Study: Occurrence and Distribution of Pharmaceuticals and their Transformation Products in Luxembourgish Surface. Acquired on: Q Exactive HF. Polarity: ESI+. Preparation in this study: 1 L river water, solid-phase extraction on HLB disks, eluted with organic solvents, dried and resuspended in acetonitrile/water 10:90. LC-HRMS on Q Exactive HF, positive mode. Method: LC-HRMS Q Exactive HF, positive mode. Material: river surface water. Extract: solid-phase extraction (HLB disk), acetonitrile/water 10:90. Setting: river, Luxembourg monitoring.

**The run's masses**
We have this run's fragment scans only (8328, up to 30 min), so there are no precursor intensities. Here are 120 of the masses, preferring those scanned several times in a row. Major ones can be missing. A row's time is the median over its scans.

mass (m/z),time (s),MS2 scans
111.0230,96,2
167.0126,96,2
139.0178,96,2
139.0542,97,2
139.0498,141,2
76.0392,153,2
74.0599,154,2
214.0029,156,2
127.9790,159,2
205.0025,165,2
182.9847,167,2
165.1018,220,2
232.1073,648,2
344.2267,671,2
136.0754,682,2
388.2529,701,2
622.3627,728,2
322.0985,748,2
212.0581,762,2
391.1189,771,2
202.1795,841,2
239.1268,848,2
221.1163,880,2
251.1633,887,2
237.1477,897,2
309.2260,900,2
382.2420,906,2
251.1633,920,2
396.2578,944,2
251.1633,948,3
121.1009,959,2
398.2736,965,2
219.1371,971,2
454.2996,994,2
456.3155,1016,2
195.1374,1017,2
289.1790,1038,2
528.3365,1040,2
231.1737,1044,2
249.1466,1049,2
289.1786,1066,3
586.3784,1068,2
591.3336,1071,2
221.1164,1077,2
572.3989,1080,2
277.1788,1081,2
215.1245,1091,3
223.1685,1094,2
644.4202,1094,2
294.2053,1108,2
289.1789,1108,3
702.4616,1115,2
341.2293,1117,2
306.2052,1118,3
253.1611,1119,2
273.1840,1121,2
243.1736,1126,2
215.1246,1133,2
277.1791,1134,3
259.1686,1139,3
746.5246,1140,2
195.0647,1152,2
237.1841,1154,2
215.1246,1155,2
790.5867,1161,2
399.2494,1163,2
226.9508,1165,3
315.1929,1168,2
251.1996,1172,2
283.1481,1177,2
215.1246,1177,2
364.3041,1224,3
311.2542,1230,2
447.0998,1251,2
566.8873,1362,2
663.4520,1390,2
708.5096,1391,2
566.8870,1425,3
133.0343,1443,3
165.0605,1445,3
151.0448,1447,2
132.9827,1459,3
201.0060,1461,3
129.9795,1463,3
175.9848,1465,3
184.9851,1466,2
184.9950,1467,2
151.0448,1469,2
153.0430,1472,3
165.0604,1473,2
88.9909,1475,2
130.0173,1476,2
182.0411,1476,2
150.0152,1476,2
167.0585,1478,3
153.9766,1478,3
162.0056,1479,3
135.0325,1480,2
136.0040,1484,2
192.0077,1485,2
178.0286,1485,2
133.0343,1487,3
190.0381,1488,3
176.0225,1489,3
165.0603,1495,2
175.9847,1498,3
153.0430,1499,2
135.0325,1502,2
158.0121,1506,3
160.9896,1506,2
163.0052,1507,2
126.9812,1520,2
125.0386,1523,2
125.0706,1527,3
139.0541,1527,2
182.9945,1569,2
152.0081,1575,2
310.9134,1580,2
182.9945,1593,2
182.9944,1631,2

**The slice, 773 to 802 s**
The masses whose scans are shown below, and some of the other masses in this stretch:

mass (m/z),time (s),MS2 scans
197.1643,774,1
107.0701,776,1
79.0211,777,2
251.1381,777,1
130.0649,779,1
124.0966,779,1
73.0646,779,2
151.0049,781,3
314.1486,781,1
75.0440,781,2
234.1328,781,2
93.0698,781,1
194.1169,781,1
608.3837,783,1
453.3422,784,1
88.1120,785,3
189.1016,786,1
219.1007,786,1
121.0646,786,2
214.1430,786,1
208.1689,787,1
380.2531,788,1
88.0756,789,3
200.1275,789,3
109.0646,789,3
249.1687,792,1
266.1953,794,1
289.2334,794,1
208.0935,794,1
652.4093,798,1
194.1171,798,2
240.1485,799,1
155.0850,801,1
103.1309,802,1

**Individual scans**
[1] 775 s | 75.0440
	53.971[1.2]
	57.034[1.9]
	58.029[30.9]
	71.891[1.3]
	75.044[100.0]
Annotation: Ion formula probably C3H7O2+.

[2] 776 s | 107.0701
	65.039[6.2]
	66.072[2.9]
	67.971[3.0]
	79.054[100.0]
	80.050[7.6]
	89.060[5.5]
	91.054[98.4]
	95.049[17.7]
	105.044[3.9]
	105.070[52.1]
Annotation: Composition C4H11O3+; not identified further. This scan alone may not settle the call.

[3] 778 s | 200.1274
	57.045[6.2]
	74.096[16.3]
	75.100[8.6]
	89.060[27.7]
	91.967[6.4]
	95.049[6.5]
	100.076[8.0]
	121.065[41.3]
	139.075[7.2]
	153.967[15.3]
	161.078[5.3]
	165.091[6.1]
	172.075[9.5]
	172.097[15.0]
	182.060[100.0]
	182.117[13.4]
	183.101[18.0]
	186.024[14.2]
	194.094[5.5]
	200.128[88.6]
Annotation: Ion formula probably C10H18NO3+. (p = 0.82).
Ranked candidates for C10H14O3 [M+NH4]+: 2-(2-phenoxyethoxy)ethanol, OCCOCCOc1ccccc1 (0.18) | not listed (0.82)
Peak assignments: m/z 89.060 C4H9O2+ | m/z 95.049 C6H7O+ | m/z 121.065 C8H9O+ | m/z 139.075 C8H11O2+ | m/z 165.091 C10H13O2+ | m/z 172.097 C8H14NO3+ | m/z 182.117 C10H16NO2+ | m/z 183.101 C10H15O3+ | m/z 200.128 precursor

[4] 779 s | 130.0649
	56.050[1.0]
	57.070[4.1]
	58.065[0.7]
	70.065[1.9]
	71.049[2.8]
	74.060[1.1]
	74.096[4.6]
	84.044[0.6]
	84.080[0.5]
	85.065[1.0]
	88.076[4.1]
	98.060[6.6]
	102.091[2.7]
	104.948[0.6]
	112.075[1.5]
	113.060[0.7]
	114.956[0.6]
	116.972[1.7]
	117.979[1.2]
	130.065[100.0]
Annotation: Ion formula probably C9H8N+. The call may need more than this one scan.

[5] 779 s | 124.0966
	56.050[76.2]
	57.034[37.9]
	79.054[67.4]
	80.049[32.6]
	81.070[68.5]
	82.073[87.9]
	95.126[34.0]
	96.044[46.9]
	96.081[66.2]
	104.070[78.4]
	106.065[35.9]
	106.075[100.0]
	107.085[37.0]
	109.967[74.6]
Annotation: Composition C4H14NO3+; not identified further. This ion alone may not settle the call.

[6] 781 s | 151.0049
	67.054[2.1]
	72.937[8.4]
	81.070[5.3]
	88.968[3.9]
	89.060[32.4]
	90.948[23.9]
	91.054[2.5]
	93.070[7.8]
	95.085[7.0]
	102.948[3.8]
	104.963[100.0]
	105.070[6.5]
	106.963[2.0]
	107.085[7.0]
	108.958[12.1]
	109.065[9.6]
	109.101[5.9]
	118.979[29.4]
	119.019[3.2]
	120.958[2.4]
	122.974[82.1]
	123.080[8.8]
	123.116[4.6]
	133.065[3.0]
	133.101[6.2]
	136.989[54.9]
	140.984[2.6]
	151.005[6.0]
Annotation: Likely inorganic or metal-containing ion. (p = 0.80)

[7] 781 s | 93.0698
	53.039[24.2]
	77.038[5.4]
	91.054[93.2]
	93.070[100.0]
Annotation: Composition C7H9+; not identified further.

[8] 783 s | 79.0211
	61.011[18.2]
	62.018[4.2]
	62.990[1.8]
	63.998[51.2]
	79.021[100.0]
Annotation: Dimethyl sulfoxide, C[S+](C)[O-]; C2H6OS, [M+H]+. No standard was run. (p = 0.90).
Ranked candidates for C2H6OS [M+H]+: Dimethyl sulfoxide, C[S+](C)[O-] (0.90) | not listed (0.10)
Peak assignments: m/z 61.011 C2H5S+ | m/z 79.021 precursor

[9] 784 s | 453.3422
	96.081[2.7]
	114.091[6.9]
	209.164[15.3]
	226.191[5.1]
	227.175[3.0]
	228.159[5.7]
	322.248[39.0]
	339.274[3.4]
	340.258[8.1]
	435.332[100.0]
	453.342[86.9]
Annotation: [M+H]+ of C24H44N4O4; best candidate, uncertain: O=C1CCCCCNC(=O)CCCCCNC(=O)CCCCCNC(=O)CCCCCN1. (p = 0.64).
Ranked candidates for C24H44N4O4 [M+H]+: O=C1CCCCCNC(=O)CCCCCNC(=O)CCCCCNC(=O)CCCCCN1 (0.64) | not listed (0.36)
Peak assignments: m/z 114.091 C6H12NO+ | m/z 209.164 C12H21N2O+ | m/z 226.191 C12H24N3O+ | m/z 228.159 C12H22NO3+ | m/z 322.248 C18H32N3O2+ | m/z 340.258 C18H34N3O3+ | m/z 435.332 C24H43N4O3+ | m/z 453.342 precursor

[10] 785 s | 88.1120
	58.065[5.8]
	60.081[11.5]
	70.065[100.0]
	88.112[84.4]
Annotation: Ion C5H14N+, likely [M+H]+ of C5H13N; structure open.

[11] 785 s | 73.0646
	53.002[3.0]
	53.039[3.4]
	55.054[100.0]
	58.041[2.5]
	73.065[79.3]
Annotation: Ion C4H9O+, likely [M+H]+ of C4H8O; structure open. (p = 0.95). Likely class: Organooxygen compounds.
Ranked candidates for C4H8O [M+H]+: Butanone, CCC(C)=O (0.47) | 2-methylpropanal, CC(C)C=O (0.11) | not listed (0.42)
Peak assignments: m/z 55.054 C4H7+ | m/z 73.065 precursor

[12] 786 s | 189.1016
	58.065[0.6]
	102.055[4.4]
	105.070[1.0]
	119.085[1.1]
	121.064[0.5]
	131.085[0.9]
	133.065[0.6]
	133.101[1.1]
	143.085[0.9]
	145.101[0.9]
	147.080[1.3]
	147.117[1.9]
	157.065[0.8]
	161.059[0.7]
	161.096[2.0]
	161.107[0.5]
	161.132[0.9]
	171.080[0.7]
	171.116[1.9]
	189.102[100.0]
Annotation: Composition C11H13N2O+; not identified further. This scan alone may not settle the call.

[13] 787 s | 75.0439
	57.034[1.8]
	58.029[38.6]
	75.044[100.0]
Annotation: Ion C3H7O2+, likely [M+H]+ of C3H6O2; structure open.

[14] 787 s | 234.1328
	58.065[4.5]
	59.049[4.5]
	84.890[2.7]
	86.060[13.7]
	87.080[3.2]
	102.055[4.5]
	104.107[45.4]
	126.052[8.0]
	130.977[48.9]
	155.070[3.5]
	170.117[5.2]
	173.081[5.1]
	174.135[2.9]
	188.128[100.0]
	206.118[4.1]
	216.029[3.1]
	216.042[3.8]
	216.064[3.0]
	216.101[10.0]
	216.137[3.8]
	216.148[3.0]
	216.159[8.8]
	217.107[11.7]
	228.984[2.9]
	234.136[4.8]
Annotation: Ion formula probably C10H20NO5+. This scan alone may not settle the call. (p = 0.82).
Peak assignments: m/z 58.065 C3H8N+ | m/z 59.049 C3H7O+ | m/z 86.060 C4H8NO+ | m/z 102.055 C4H8NO2+ | m/z 104.107 C5H14NO+ | m/z 170.117 C9H16NO2+ | m/z 173.081 C8H13O4+ | m/z 188.128 C9H18NO3+ | m/z 217.107 C10H17O5+

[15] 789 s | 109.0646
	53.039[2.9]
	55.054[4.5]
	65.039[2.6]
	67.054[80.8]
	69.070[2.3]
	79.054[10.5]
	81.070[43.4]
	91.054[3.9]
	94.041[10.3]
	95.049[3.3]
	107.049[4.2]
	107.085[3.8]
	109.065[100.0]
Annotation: Composition C7H9O+; not identified further. (p = 1.00).
Peak assignments: m/z 55.054 C4H7+ | m/z 67.054 C5H7+ | m/z 79.054 C6H7+ | m/z 81.070 C6H9+ | m/z 91.054 C7H7+ | m/z 94.041 C6H6O+• | m/z 95.049 C6H7O+ | m/z 109.065 precursor

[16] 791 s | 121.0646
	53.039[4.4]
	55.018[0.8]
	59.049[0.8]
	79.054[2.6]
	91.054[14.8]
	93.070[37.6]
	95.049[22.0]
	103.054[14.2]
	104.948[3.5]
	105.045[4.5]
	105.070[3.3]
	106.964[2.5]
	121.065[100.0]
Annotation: Composition C8H9O+; not identified further. (p = 1.00).
Peak assignments: m/z 53.039 C4H5+ | m/z 79.054 C6H7+ | m/z 91.054 C7H7+ | m/z 93.070 C7H9+ | m/z 95.049 C6H7O+ | m/z 103.054 C8H7+ | m/z 121.065 precursor

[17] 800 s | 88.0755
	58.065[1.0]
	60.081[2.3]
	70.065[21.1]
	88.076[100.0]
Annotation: Ion C4H10NO+, likely [M+H]+ of C4H9NO; structure open. (p = 0.98).
Ranked candidates for C4H9NO [M+H]+: 2-(1-Aziridinyl)ethanol, OCCN1CC1 (0.18) | (1-methylaziridin-2-yl)methanol, CN1CC1CO (0.09) | 3-ethylaziridin-2-ol, CCC1NC1O (0.09) | not listed (0.64)
Peak assignments: m/z 58.065 C3H8N+ | m/z 60.081 C3H10N+ | m/z 70.065 C4H8N+ | m/z 88.076 precursor

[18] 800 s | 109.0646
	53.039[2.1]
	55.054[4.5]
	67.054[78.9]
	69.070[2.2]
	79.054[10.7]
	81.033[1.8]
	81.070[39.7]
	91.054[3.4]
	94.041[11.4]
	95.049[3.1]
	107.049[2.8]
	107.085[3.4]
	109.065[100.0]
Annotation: Composition C7H9O+; not identified further. (p = 1.00).
Peak assignments: m/z 55.054 C4H7+ | m/z 67.054 C5H7+ | m/z 79.054 C6H7+ | m/z 81.070 C6H9+ | m/z 91.054 C7H7+ | m/z 94.041 C6H6O+• | m/z 109.065 precursor

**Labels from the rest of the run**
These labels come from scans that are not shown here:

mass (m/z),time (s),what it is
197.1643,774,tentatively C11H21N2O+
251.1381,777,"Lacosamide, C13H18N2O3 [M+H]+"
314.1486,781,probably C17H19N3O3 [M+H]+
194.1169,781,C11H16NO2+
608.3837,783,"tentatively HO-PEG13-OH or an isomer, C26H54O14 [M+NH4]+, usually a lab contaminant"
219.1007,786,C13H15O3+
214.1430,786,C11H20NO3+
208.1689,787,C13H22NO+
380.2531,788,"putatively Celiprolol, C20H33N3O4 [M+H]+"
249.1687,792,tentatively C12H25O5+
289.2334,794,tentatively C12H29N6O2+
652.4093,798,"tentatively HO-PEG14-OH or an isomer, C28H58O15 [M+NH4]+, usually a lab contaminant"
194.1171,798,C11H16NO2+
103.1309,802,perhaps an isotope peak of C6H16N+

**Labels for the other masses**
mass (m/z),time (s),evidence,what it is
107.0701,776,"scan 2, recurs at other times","probably C4H11O3+ (perhaps background, or a peak's tail)"
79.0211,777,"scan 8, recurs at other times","Dimethyl sulfoxide, C2H6OS [M+H]+, usually a lab contaminant (perhaps background, or a peak's tail)"
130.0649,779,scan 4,tentatively C9H8N+
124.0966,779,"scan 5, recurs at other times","probably C4H14NO3+ (perhaps background, or a peak's tail)"
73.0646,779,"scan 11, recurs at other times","probably C4H8O [M+H]+ (perhaps background, or a peak's tail)"
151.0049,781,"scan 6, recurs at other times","probably an inorganic or metal-containing ion (perhaps background, or a peak's tail)"
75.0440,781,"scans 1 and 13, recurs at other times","probably C3H6O2 [M+H]+ (perhaps background, or a peak's tail)"
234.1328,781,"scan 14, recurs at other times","tentatively C10H20NO5+ (perhaps background, or a peak's tail)"
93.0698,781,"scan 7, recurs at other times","probably C7H9+ (perhaps background, or a peak's tail)"
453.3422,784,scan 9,"tentatively O=C1CCCCCNC(=O)CCCCCNC(=O)CCCCCNC(=O)CCCCCN1, C24H44N4O4 [M+H]+, usually a lab contaminant"
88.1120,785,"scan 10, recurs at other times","probably C5H13N [M+H]+ (perhaps background, or a peak's tail)"
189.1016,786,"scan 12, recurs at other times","probably C11H13N2O+ (perhaps background, or a peak's tail)"
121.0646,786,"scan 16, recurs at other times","C8H9O+ (perhaps background, or a peak's tail)"
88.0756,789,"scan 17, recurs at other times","probably C4H9NO [M+H]+ (perhaps background, or a peak's tail)"
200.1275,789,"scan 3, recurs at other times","tentatively C10H18NO3+ (perhaps background, or a peak's tail)"
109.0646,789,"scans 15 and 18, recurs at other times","C7H9O+ (perhaps background, or a peak's tail)"
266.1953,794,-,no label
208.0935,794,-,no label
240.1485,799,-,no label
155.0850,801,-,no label